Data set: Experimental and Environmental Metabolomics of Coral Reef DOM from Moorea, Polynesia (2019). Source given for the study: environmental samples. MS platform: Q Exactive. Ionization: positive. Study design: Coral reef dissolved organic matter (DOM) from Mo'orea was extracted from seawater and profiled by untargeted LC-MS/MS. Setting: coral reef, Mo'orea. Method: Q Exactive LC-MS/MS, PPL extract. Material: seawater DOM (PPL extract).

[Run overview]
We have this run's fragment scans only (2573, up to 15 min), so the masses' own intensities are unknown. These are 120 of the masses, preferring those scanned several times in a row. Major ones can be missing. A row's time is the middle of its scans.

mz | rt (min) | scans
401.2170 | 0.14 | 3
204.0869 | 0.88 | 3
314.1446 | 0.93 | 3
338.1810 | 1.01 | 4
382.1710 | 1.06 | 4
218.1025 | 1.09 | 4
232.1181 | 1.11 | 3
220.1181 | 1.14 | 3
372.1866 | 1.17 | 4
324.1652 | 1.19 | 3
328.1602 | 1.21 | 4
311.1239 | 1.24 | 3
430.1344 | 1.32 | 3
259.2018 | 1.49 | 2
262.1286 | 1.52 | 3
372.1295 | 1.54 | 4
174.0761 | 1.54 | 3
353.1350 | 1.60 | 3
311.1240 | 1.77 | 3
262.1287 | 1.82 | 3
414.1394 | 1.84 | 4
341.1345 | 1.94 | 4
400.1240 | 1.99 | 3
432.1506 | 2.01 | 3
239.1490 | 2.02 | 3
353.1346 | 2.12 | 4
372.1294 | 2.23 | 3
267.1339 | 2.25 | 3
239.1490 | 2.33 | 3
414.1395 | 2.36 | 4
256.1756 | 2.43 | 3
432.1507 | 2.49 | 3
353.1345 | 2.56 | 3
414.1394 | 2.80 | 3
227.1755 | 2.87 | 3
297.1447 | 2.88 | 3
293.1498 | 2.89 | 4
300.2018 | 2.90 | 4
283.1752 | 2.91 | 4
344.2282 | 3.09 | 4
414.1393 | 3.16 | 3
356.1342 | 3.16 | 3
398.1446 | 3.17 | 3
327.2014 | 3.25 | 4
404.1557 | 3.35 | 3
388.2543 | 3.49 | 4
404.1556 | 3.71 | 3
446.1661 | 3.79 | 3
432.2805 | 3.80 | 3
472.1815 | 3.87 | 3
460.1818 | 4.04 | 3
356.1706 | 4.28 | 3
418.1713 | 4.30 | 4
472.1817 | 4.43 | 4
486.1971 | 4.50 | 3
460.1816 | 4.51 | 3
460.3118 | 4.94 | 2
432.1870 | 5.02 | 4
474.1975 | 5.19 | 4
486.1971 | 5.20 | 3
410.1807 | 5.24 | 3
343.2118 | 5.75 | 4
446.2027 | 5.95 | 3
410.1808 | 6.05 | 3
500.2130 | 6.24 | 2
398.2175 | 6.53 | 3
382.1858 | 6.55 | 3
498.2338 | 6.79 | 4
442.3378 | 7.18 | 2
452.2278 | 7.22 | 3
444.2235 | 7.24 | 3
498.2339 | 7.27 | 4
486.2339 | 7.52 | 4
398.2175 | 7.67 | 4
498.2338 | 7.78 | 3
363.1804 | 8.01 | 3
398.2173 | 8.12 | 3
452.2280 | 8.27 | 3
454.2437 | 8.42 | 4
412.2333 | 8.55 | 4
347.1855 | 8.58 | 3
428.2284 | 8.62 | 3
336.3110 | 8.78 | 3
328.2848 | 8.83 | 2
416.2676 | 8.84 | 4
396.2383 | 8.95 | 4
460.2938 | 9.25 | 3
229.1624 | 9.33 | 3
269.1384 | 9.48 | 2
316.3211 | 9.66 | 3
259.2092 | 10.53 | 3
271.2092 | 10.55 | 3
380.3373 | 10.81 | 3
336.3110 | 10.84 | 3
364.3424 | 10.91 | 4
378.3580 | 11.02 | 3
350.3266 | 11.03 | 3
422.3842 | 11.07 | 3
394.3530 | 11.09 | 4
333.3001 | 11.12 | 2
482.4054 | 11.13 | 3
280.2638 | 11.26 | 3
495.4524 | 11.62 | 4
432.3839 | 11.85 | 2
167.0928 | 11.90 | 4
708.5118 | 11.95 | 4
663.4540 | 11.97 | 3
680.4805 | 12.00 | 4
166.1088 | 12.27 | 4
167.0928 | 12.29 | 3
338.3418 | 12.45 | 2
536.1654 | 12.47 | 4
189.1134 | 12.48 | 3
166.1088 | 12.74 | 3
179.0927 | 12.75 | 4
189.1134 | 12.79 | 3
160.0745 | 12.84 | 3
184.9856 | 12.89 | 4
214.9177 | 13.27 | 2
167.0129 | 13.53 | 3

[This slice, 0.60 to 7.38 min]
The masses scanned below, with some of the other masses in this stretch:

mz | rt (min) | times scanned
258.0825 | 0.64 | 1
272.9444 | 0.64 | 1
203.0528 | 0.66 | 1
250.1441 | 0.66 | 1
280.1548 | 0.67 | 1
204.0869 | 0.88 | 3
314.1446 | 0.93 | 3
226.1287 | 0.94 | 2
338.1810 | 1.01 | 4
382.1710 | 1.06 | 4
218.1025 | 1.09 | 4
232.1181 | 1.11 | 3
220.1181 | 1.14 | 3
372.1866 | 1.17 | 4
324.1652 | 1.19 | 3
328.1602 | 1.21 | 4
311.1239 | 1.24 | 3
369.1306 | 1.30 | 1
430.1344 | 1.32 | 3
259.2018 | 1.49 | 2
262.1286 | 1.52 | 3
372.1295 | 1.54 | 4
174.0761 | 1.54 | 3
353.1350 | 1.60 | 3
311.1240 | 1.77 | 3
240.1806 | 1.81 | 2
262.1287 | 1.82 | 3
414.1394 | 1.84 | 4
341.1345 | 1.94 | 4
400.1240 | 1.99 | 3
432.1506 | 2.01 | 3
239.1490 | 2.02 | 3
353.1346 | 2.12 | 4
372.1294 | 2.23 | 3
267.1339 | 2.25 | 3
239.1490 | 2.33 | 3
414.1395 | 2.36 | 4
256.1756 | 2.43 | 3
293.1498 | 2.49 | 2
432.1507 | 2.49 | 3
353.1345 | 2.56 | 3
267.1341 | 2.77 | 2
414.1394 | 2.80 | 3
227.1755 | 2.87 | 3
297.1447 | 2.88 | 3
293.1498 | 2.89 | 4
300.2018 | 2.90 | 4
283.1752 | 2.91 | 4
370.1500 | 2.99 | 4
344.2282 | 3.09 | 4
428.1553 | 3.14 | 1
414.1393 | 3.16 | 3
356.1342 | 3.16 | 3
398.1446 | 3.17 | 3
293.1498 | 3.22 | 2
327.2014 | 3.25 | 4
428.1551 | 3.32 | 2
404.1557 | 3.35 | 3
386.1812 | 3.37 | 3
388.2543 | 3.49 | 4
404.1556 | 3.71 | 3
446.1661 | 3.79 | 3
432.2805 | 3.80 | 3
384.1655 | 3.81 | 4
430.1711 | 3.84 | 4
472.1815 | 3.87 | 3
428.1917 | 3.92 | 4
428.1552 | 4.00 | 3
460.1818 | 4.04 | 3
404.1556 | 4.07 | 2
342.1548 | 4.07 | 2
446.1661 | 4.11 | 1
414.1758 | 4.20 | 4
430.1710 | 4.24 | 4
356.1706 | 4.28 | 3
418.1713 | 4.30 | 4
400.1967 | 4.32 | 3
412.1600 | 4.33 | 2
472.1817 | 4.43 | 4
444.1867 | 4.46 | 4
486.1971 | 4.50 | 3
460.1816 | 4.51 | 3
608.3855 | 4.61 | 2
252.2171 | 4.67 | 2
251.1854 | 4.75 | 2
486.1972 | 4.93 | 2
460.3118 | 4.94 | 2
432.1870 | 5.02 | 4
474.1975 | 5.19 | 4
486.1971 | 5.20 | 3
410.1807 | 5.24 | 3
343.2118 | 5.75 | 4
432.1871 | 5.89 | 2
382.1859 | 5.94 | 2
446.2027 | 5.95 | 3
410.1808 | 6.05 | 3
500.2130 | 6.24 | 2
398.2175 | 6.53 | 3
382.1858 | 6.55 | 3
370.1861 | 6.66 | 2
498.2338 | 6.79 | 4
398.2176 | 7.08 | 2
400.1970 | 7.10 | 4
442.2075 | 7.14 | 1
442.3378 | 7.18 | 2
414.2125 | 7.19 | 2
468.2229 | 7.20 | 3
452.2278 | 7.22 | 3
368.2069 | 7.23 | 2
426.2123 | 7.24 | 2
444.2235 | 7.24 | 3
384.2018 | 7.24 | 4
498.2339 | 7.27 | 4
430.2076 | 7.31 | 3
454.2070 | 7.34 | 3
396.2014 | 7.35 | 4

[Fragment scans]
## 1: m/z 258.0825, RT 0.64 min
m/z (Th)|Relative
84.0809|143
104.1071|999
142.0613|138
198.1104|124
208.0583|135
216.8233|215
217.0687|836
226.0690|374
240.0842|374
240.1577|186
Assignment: Fragments with one fitting formula: 142.0613 C5H8N3O2+.

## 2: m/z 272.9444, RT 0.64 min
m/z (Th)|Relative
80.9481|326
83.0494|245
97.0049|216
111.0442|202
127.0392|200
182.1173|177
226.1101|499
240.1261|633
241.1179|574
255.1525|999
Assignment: Reads as inorganic or metal-containing ion. A better scan would help confirm this. Estimated probability 0.78.

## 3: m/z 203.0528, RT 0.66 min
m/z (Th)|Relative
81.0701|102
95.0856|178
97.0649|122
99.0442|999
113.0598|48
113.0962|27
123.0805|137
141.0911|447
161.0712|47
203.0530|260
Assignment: Ion formula probably C6H12NaO6+. A better scan would help confirm this. Estimated probability 0.74.
Peak formulas, by exact mass: 99.0442 C5H7O2+; 203.0530 C6H12NaO6+ (precursor)

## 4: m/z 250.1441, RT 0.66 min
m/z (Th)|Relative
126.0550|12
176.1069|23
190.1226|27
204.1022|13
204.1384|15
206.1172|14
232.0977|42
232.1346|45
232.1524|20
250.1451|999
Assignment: Ion formula C14H20NO3+; adduct and structure open. Estimated probability 0.95.
Peak formulas, by exact mass: 126.0550 C6H8NO2+ (loss of C8H12O); 176.1069 C11H14NO+ (loss of C3H6O2); 190.1226 C12H16NO+ (loss of C2H4O2); 204.1022 C12H14NO2+ (loss of C2H6O); 204.1384 C13H18NO+ (loss of CH2O2); 206.1172 C12H16NO2+ (loss of C2H4O); 250.1451 C14H20NO3+ (precursor)

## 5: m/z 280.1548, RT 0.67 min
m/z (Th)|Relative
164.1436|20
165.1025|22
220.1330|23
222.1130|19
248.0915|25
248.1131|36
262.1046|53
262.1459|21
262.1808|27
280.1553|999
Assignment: Ion formula probably C15H22NO4+. Estimated probability 0.58.
Peak formulas, by exact mass: 164.1436 C11H18N+ (loss of C4H4O4); 220.1330 C13H18NO2+ (loss of C2H4O2); 222.1130 C12H16NO3+ (loss of C3H6O); 280.1553 C15H22NO4+ (precursor)

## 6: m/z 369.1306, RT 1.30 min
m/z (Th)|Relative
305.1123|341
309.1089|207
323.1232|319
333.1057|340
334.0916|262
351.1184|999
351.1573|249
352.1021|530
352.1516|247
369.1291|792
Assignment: Likely formula C16H20N2O8 ([M+H]+, ion C16H21N2O8+). A better scan would help confirm this. Estimated probability 0.78.
Peak formulas, by exact mass: 309.1089 C14H17N2O6+ (loss of C2H4O2); 323.1232 C15H19N2O6+ (loss of CH2O2); 334.0916 C16H16NO7+ (loss of H2O + NH3); 351.1184 C16H19N2O7+ (loss of H2O); 352.1021 C16H18NO8+ (loss of NH3); 369.1291 C16H21N2O8+ (precursor)

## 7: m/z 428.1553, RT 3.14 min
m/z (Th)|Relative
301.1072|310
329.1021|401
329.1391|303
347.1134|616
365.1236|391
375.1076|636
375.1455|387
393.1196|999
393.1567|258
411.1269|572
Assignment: Likely formula C19H22O10 ([M+NH4]+, ion C19H26NO10+). Estimated probability 0.89.
Peak formulas, by exact mass: 301.1072 C17H17O5+; 329.1021 C18H17O6+; 347.1134 C18H19O7+; 365.1236 C18H21O8+ (loss of CH5NO2); 375.1076 C19H19O8+ (loss of 2 H2O + NH3); 393.1196 C19H21O9+ (loss of H2O + NH3)

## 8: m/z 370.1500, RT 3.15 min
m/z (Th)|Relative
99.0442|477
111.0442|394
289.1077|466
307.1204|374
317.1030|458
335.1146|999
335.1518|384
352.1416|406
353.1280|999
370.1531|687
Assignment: Fragments with one fitting formula: 111.0442 C6H7O2+, 99.0442 C5H7O2+.

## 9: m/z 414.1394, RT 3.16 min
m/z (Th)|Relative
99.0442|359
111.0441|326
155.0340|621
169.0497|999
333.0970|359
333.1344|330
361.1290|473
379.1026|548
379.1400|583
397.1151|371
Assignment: Likely formula C18H20O10 ([M+NH4]+, ion C18H24NO10+). Estimated probability 0.90.
Peak formulas, by exact mass: 99.0442 C5H7O2+; 111.0441 C6H7O2+; 155.0340 C7H7O4+; 169.0497 C8H9O4+; 333.0970 C17H17O7+; 379.1026 C18H19O9+ (loss of H2O + NH3)

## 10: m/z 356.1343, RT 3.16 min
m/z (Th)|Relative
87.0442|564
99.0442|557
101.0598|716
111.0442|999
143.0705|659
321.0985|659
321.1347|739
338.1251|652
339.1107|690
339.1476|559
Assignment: Ion formula probably C16H22NO8+. Estimated probability 0.75.
Peak formulas, by exact mass: 87.0442 C4H7O2+; 99.0442 C5H7O2+; 101.0598 C5H9O2+; 111.0442 C6H7O2+; 143.0705 C7H11O3+

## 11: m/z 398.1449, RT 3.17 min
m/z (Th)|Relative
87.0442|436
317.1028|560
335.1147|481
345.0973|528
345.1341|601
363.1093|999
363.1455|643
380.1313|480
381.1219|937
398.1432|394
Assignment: Ion formula C18H24NO9+; adduct and structure open.

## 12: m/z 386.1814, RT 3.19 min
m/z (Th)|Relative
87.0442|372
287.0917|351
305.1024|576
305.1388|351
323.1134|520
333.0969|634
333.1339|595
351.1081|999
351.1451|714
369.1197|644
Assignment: Likely formula C18H24O8 ([M+NH4]+, ion C18H28NO8+). Estimated probability 0.96.
Peak formulas, by exact mass: 87.0442 C4H7O2+; 287.0917 C16H15O5+; 305.1024 C16H17O6+; 305.1388 C17H21O5+; 323.1134 C16H19O7+; 333.1339 C18H21O6+ (loss of 2 H2O + NH3); 351.1451 C18H23O7+ (loss of H2O + NH3)

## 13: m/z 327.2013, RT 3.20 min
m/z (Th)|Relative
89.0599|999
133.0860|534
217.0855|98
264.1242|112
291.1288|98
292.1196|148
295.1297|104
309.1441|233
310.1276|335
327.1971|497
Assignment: [M+H]+ of C14H30O8; best candidate, uncertain: heptaethylene glycol, OCCOCCOCCOCCOCCOCCOCCO. A better scan would help confirm this. Estimated probability 0.58.
Chance of each structure for C14H30O8 [M+H]+: heptaethylene glycol, OCCOCCOCCOCCOCCOCCOCCO, p=0.58; CCOC(O)COCCOCCOCCOCCOCCO, p=0.03; 1,4-bis[2-(2-methoxyethoxy)ethoxy]butane-2,3-diol, COCCOCCOCC(O)C(O)COCCOCCOC, p=0.03; other, p=0.36
Peak formulas, by exact mass: 89.0599 C4H9O2+; 133.0860 C6H13O3+ (loss of C8H18O5)

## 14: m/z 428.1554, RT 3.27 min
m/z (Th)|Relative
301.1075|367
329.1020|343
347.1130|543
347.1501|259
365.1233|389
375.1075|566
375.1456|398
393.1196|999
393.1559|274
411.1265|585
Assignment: Likely formula C19H22O10 ([M+NH4]+, ion C19H26NO10+). Estimated probability 0.89.
Peak formulas, by exact mass: 301.1075 C17H17O5+; 329.1020 C18H17O6+; 347.1130 C18H19O7+; 365.1233 C18H21O8+ (loss of CH5NO2); 375.1075 C19H19O8+ (loss of 2 H2O + NH3)

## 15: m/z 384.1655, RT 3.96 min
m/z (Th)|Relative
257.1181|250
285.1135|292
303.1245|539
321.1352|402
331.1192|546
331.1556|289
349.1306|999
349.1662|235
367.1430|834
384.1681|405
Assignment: Likely formula C18H22O8 ([M+NH4]+, ion C18H26NO8+).

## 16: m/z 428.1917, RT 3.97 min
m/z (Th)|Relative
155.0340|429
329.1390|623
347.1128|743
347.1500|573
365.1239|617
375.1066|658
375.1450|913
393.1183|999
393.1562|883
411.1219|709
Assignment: Likely formula C20H26O9 ([M+NH4]+, ion C20H30NO9+). Estimated probability 0.93.
Peak formulas, by exact mass: 155.0340 C7H7O4+; 329.1390 C19H21O5+; 347.1128 C18H19O7+; 347.1500 C19H23O6+; 365.1239 C18H21O8+; 375.1450 C20H23O7+ (loss of 2 H2O + NH3)

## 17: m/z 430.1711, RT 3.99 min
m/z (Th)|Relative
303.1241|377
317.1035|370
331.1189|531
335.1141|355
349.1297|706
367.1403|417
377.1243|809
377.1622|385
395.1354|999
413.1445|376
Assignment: Likely formula C19H24O10 ([M+NH4]+, ion C19H28NO10+).

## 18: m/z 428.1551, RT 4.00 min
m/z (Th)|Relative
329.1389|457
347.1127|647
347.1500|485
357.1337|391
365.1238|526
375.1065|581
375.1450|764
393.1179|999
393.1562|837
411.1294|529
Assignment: Likely formula C19H22O10 ([M+NH4]+, ion C19H26NO10+). Estimated probability 0.89.
Peak formulas, by exact mass: 347.1127 C18H19O7+; 365.1238 C18H21O8+ (loss of CH5NO2); 393.1179 C19H21O9+ (loss of H2O + NH3); 411.1294 C19H23O10+ (loss of NH3)

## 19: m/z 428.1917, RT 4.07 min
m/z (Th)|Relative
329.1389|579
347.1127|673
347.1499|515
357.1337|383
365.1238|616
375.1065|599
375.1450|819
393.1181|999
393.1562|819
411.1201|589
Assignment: Likely formula C20H26O9 ([M+NH4]+, ion C20H30NO9+). Estimated probability 0.96.
Peak formulas, by exact mass: 329.1389 C19H21O5+; 347.1127 C18H19O7+; 347.1499 C19H23O6+; 357.1337 C20H21O6+; 365.1238 C18H21O8+; 375.1450 C20H23O7+ (loss of 2 H2O + NH3)

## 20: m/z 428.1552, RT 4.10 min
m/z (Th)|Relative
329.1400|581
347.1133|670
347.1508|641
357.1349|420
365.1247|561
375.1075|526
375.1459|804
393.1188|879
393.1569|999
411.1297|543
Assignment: Likely formula C19H22O10 ([M+NH4]+, ion C19H26NO10+). Estimated probability 0.87.
Peak formulas, by exact mass: 347.1133 C18H19O7+; 375.1075 C19H19O8+ (loss of 2 H2O + NH3); 393.1188 C19H21O9+ (loss of H2O + NH3); 411.1297 C19H23O10+ (loss of NH3)

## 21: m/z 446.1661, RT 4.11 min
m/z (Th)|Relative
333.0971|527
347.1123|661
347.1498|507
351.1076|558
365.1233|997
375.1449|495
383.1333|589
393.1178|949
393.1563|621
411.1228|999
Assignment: Likely formula C19H24O11 ([M+NH4]+, ion C19H28NO11+). Estimated probability 0.89.
Peak formulas, by exact mass: 333.0971 C17H17O7+; 347.1123 C18H19O7+; 351.1076 C17H19O8+; 365.1233 C18H21O8+; 383.1333 C18H23O9+ (loss of CH5NO2); 393.1178 C19H21O9+ (loss of 2 H2O + NH3)

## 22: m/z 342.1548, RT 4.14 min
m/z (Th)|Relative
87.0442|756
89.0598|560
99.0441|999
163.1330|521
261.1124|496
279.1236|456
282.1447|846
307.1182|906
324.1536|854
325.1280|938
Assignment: Neutral losses: NH3 to 325.1280, H2O + NH3 to 307.1182. Formula candidates: C16H24NO7+, score 0.68. If C16H24NO7+: assigned product ions: 325.1280 C16H21O7+, 307.1182 C16H19O6+, 279.1236 C15H19O5+, 261.1124 C15H17O4+, 163.1330 C8H19O3+, 99.0441 C5H7O2+, 89.0598 C4H9O2+, 87.0442 C4H7O2+.

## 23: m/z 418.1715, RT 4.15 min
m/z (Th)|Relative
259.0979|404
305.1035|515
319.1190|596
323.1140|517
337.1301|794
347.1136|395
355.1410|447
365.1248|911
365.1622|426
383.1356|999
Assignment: Likely formula C18H24O10 ([M+NH4]+, ion C18H28NO10+).

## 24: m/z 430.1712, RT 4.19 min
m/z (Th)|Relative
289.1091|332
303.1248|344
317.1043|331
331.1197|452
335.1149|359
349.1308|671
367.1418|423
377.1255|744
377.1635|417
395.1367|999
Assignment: Ion formula C19H28NO10+; adduct and structure open. A better scan would help confirm this.

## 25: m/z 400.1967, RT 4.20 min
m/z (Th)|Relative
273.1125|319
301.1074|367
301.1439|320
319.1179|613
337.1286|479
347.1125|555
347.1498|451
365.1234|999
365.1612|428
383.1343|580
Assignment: Likely formula C19H26O8 ([M+NH4]+, ion C19H30NO8+). Estimated probability 0.96.
Peak formulas, by exact mass: 273.1125 C16H17O4+; 301.1074 C17H17O5+; 301.1439 C18H21O4+; 319.1179 C17H19O6+; 337.1286 C17H21O7+; 347.1498 C19H23O6+ (loss of 2 H2O + NH3)

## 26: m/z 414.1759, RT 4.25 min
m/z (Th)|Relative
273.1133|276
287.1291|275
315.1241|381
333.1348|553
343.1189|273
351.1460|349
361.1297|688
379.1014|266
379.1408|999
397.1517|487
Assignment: Likely formula C19H24O9 ([M+NH4]+, ion C19H28NO9+).

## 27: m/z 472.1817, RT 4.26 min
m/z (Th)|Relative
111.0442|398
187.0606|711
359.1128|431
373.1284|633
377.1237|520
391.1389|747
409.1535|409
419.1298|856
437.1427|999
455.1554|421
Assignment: Ion formula C21H30NO11+; adduct and structure open. Estimated probability 0.99.
Peak formulas, by exact mass: 111.0442 C6H7O2+; 187.0606 C8H11O5+; 359.1128 C19H19O7+; 373.1284 C20H21O7+; 377.1237 C19H21O8+; 391.1389 C20H23O8+; 455.1554 C21H27O11+ (loss of NH3)

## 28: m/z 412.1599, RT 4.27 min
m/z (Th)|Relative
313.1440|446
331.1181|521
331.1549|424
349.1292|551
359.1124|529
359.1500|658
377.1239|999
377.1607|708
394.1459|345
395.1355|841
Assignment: Likely formula C19H22O9 ([M+NH4]+, ion C19H26NO9+). Estimated probability 0.86.
Peak formulas, by exact mass: 331.1181 C18H19O6+; 349.1292 C18H21O7+ (loss of CH5NO2); 359.1124 C19H19O7+ (loss of 2 H2O + NH3); 377.1239 C19H21O8+ (loss of H2O + NH3)

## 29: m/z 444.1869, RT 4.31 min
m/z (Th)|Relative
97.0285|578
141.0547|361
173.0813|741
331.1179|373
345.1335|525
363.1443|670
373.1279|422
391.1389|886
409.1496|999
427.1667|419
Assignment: Likely formula C20H26O10 ([M+NH4]+, ion C20H30NO10+). A better scan would help confirm this. Estimated probability 0.93.
Peak formulas, by exact mass: 97.0285 C5H5O2+; 141.0547 C7H9O3+; 173.0813 C8H13O4+; 331.1179 C18H19O6+; 345.1335 C19H21O6+; 363.1443 C19H23O7+; 373.1279 C20H21O7+; 391.1389 C20H23O8+ (loss of 2 H2O + NH3); 409.1496 C20H25O9+ (loss of H2O + NH3)

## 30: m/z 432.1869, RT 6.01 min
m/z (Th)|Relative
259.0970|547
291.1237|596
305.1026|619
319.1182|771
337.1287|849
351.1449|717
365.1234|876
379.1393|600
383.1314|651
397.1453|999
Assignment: Likely formula C19H26O10 ([M+NH4]+, ion C19H30NO10+). Estimated probability 0.92.
Peak formulas, by exact mass: 291.1237 C16H19O5+; 305.1026 C16H17O6+; 319.1182 C17H19O6+; 337.1287 C17H21O7+; 351.1449 C18H23O7+; 365.1234 C18H21O8+; 379.1393 C19H23O8+ (loss of 2 H2O + NH3)

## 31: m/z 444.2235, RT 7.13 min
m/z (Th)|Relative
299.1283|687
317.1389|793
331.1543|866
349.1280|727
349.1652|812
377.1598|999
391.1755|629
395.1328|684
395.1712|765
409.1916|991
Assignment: Likely formula C21H30O9 ([M+NH4]+, ion C21H34NO9+). Estimated probability 0.93.
Peak formulas, by exact mass: 299.1283 C18H19O4+; 317.1389 C18H21O5+; 331.1543 C19H23O5+; 349.1280 C18H21O7+; 349.1652 C19H25O6+; 377.1598 C20H25O7+; 391.1755 C21H27O7+ (loss of 2 H2O + NH3); 395.1712 C20H27O8+

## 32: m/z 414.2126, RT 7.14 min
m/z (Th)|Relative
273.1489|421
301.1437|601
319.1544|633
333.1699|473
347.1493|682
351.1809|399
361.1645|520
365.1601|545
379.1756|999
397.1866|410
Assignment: Likely formula C20H28O8 ([M+NH4]+, ion C20H32NO8+). Estimated probability 0.98.
Peak formulas, by exact mass: 273.1489 C17H21O3+; 301.1437 C18H21O4+; 319.1544 C18H23O5+; 333.1699 C19H25O5+; 347.1493 C19H23O6+; 351.1809 C19H27O6+ (loss of CH5NO2); 361.1645 C20H25O6+ (loss of 2 H2O + NH3); 365.1601 C19H25O7+; 379.1756 C20H27O7+ (loss of H2O + NH3); 397.1866 C20H29O8+ (loss of NH3)

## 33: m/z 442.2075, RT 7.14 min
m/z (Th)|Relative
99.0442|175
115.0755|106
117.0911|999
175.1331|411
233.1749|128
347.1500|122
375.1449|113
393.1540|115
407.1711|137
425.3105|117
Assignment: Likely formula C21H28O9 ([M+NH4]+, ion C21H32NO9+). Estimated probability 0.89.
Peak formulas, by exact mass: 99.0442 C5H7O2+; 115.0755 C6H11O2+; 117.0911 C6H13O2+; 175.1331 C9H19O3+; 233.1749 C12H25O4+; 347.1500 C19H23O6+; 375.1449 C20H23O7+; 393.1540 C20H25O8+; 407.1711 C21H27O8+ (loss of H2O + NH3)

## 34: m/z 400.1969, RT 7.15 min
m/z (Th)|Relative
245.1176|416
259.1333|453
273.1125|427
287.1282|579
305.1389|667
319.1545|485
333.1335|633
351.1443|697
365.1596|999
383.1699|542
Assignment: Likely formula C19H26O8 ([M+NH4]+, ion C19H30NO8+). Estimated probability 0.98.
Peak formulas, by exact mass: 259.1333 C16H19O3+; 273.1125 C16H17O4+; 287.1282 C17H19O4+; 305.1389 C17H21O5+; 319.1545 C18H23O5+; 333.1335 C18H21O6+; 351.1443 C18H23O7+; 365.1596 C19H25O7+ (loss of H2O + NH3); 383.1699 C19H27O8+ (loss of NH3)

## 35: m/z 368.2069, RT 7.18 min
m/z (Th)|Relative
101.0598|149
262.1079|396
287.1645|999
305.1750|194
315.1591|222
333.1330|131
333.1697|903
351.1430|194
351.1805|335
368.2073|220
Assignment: Likely formula C19H26O6 ([M+NH4]+, ion C19H30NO6+). Estimated probability 0.98.
Peak formulas, by exact mass: 101.0598 C5H9O2+; 287.1645 C18H23O3+; 305.1750 C18H25O4+ (loss of CH5NO2); 315.1591 C19H23O4+ (loss of 2 H2O + NH3); 333.1697 C19H25O5+ (loss of H2O + NH3); 351.1805 C19H27O6+ (loss of NH3); 368.2073 C19H30NO6+ (precursor)

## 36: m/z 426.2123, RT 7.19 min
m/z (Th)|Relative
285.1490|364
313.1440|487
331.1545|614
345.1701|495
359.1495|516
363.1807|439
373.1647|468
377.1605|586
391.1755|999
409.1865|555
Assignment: Likely formula C21H28O8 ([M+NH4]+, ion C21H32NO8+). Estimated probability 0.98.
Peak formulas, by exact mass: 285.1490 C18H21O3+; 313.1440 C19H21O4+; 331.1545 C19H23O5+; 345.1701 C20H25O5+; 359.1495 C20H23O6+; 363.1807 C20H27O6+ (loss of CH5NO2); 373.1647 C21H25O6+ (loss of 2 H2O + NH3); 377.1605 C20H25O7+; 391.1755 C21H27O7+ (loss of H2O + NH3); 409.1865 C21H29O8+ (loss of NH3)

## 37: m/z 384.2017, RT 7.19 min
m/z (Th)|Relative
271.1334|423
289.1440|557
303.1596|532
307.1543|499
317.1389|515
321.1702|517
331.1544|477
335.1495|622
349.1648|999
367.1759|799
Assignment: Likely formula C19H26O7 ([M+NH4]+, ion C19H30NO7+). Estimated probability 0.97.
Peak formulas, by exact mass: 271.1334 C17H19O3+; 289.1440 C17H21O4+; 303.1596 C18H23O4+; 307.1543 C17H23O5+ (loss of C2H7NO2); 317.1389 C18H21O5+; 321.1702 C18H25O5+ (loss of CH5NO2); 331.1544 C19H23O5+ (loss of 2 H2O + NH3); 335.1495 C18H23O6+; 349.1648 C19H25O6+ (loss of H2O + NH3); 367.1759 C19H27O7+ (loss of NH3)

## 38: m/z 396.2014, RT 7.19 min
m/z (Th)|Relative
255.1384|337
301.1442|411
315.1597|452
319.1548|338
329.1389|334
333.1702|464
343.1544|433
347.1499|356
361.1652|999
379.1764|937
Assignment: Likely formula C20H26O7 ([M+NH4]+, ion C20H30NO7+). Estimated probability 0.97.
Peak formulas, by exact mass: 255.1384 C17H19O2+; 301.1442 C18H21O4+; 315.1597 C19H23O4+; 319.1548 C18H23O5+ (loss of C2H7NO2); 329.1389 C19H21O5+; 333.1702 C19H25O5+ (loss of CH5NO2); 343.1544 C20H23O5+ (loss of 2 H2O + NH3); 347.1499 C19H23O6+; 361.1652 C20H25O6+ (loss of H2O + NH3); 379.1764 C20H27O7+ (loss of NH3)

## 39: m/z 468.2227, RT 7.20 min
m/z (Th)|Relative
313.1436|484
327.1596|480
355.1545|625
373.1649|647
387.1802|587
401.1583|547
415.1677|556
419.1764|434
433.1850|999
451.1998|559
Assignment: Likely formula C23H30O9 ([M+NH4]+, ion C23H34NO9+). Estimated probability 0.98.
Peak formulas, by exact mass: 327.1596 C20H23O4+; 355.1545 C21H23O5+; 373.1649 C21H25O6+; 387.1802 C22H27O6+; 433.1850 C23H29O8+ (loss of H2O + NH3)

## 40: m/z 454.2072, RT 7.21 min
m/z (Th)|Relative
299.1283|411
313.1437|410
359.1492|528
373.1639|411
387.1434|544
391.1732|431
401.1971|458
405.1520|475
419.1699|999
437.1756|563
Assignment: Likely formula C22H28O9 ([M+NH4]+, ion C22H32NO9+). Estimated probability 0.97.
Peak formulas, by exact mass: 313.1437 C19H21O4+; 359.1492 C20H23O6+; 373.1639 C21H25O6+; 387.1434 C21H23O7+; 419.1699 C22H27O8+ (loss of H2O + NH3)

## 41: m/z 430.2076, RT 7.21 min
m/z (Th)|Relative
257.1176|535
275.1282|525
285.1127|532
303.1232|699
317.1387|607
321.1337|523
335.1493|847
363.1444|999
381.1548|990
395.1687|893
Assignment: Likely formula C20H28O9 ([M+NH4]+, ion C20H32NO9+). Estimated probability 0.98.
Peak formulas, by exact mass: 285.1127 C17H17O4+; 303.1232 C17H19O5+; 317.1387 C18H21O5+; 321.1337 C17H21O6+; 335.1493 C18H23O6+; 363.1444 C19H23O7+; 381.1548 C19H25O8+

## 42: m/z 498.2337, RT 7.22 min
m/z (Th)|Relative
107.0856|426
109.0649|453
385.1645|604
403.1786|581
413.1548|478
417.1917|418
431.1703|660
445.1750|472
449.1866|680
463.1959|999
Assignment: Ion formula C24H36NO10+; adduct and structure open. Estimated probability 1.00.
Peak formulas, by exact mass: 107.0856 C8H11+; 109.0649 C7H9O+; 385.1645 C22H25O6+; 417.1917 C23H29O7+; 431.1703 C23H27O8+; 463.1959 C24H31O9+ (loss of H2O + NH3)

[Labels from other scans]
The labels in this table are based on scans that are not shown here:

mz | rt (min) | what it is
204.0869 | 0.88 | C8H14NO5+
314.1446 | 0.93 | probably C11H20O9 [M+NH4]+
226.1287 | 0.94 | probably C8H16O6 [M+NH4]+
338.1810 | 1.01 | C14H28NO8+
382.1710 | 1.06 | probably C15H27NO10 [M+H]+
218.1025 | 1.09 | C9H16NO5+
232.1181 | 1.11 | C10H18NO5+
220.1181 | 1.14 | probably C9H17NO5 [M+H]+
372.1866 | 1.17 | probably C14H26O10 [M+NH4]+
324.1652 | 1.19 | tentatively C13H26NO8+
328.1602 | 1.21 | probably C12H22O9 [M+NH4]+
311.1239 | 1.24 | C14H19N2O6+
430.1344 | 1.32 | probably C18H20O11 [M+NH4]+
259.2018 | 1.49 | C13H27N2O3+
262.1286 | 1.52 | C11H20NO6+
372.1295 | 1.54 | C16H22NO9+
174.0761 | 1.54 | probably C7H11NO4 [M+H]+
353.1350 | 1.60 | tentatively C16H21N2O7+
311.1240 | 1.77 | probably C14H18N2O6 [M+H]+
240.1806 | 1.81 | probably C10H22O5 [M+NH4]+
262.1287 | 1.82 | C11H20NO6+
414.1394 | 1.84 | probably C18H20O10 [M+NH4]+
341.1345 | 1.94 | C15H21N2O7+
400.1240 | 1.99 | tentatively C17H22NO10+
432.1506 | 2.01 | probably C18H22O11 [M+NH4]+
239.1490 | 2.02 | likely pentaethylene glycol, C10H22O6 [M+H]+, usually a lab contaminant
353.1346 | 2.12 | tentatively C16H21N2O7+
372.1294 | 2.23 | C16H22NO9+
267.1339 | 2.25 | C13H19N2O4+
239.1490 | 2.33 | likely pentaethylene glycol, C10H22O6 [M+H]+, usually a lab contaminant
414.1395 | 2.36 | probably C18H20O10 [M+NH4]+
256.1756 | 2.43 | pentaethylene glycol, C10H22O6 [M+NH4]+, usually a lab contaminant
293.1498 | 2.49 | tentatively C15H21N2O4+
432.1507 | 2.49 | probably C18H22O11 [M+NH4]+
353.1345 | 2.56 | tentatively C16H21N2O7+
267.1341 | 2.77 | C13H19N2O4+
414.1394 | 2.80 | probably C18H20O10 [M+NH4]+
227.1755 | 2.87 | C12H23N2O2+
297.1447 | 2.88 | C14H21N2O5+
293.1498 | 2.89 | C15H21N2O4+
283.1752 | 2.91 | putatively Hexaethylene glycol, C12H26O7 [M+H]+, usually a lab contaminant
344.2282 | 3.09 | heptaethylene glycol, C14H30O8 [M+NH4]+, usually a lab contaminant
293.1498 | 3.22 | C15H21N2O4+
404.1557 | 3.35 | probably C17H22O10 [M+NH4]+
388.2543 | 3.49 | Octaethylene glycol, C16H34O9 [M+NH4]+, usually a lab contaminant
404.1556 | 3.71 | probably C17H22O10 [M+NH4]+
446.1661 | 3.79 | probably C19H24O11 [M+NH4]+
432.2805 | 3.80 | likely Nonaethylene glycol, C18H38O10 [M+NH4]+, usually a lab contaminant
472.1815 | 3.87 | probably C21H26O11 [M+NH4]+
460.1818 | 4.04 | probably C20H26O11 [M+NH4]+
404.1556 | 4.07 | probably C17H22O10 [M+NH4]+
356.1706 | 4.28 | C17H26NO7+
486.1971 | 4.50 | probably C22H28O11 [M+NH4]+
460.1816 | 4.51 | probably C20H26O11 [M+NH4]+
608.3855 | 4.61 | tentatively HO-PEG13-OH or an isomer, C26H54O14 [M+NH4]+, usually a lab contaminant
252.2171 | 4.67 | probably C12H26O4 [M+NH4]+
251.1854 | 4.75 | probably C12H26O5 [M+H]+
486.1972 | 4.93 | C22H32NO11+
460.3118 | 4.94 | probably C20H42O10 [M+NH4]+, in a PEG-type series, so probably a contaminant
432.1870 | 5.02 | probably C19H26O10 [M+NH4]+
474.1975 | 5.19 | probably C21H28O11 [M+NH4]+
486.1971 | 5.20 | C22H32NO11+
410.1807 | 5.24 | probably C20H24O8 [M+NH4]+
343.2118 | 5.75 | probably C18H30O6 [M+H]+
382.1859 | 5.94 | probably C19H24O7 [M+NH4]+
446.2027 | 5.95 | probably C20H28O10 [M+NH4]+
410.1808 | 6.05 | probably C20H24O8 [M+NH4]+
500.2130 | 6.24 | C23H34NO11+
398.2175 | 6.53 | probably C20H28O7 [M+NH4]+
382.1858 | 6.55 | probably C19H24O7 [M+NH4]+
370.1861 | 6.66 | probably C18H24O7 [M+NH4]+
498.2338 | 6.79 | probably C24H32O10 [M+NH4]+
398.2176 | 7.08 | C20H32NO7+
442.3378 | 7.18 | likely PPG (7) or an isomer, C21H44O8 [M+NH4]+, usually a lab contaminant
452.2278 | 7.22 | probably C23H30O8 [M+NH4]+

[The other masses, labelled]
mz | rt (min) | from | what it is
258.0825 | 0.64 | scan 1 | unlabelled
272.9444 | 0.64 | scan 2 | probably an inorganic or metal-containing ion
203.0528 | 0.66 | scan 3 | tentatively C6H12NaO6+
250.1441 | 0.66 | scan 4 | C14H20NO3+
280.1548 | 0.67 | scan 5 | tentatively C15H22NO4+
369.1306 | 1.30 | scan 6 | probably C16H20N2O8 [M+H]+
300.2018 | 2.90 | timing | probably [M+NH4]+ of the molecule that gives 283.1752 (putatively Hexaethylene glycol), usually a lab contaminant
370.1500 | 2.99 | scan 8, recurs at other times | unlabelled (perhaps background, or a peak's tail)
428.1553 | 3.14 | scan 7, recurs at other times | probably C19H22O10 [M+NH4]+ (perhaps background, or a peak's tail)
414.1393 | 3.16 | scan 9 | probably C18H20O10 [M+NH4]+
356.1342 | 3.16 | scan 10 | tentatively C16H22NO8+
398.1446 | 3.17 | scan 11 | probably C18H24NO9+
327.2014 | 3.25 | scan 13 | tentatively heptaethylene glycol, C14H30O8 [M+H]+, usually a lab contaminant
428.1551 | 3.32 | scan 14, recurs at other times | probably C19H22O10 [M+NH4]+ (perhaps background, or a peak's tail)
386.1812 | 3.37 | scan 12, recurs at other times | probably C18H24O8 [M+NH4]+ (perhaps background, or a peak's tail)
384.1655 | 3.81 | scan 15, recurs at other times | probably C18H22O8 [M+NH4]+ (perhaps background, or a peak's tail)
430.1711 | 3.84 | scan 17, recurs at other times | probably C19H24O10 [M+NH4]+ (perhaps background, or a peak's tail)
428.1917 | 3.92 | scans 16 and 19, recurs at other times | probably C20H26O9 [M+NH4]+ (perhaps background, or a peak's tail)
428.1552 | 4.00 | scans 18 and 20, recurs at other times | probably C19H22O10 [M+NH4]+ (perhaps background, or a peak's tail)
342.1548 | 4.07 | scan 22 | unlabelled
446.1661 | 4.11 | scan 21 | probably C19H24O11 [M+NH4]+
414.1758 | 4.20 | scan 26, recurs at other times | probably C19H24O9 [M+NH4]+ (perhaps background, or a peak's tail)
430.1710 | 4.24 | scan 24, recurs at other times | probably C19H28NO10+ (perhaps background, or a peak's tail)
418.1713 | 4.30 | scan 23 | probably C18H24O10 [M+NH4]+
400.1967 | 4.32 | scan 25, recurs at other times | probably C19H26O8 [M+NH4]+ (perhaps background, or a peak's tail)
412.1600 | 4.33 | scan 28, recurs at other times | probably C19H22O9 [M+NH4]+ (perhaps background, or a peak's tail)
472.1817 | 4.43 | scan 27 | C21H30NO11+
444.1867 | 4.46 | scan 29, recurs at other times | probably C20H26O10 [M+NH4]+ (perhaps background, or a peak's tail)
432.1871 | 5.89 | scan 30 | probably C19H26O10 [M+NH4]+
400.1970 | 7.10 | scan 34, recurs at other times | probably C19H26O8 [M+NH4]+ (perhaps background, or a peak's tail)
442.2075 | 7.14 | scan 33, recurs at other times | probably C21H28O9 [M+NH4]+ (perhaps background, or a peak's tail)
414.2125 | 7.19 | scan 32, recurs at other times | probably C20H28O8 [M+NH4]+ (perhaps background, or a peak's tail)
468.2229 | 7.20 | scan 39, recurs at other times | probably C23H30O9 [M+NH4]+ (perhaps background, or a peak's tail)
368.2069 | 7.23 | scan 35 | probably C19H26O6 [M+NH4]+
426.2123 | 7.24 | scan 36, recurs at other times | probably C21H28O8 [M+NH4]+ (perhaps background, or a peak's tail)
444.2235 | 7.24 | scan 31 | probably C21H30O9 [M+NH4]+
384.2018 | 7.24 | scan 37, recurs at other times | probably C19H26O7 [M+NH4]+ (perhaps background, or a peak's tail)
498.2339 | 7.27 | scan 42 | C24H36NO10+
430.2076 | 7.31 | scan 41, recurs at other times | probably C20H28O9 [M+NH4]+ (perhaps background, or a peak's tail)
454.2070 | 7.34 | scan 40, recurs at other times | probably C22H28O9 [M+NH4]+ (perhaps background, or a peak's tail)
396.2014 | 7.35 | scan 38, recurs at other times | probably C20H26O7 [M+NH4]+ (perhaps background, or a peak's tail)

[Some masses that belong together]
- At 2.91 min, 2 masses probably come from one molecule, putatively Hexaethylene glycol (C12H26O7), usually a lab contaminant: 283.1752 [M+H]+ and 300.2018 [M+NH4]+.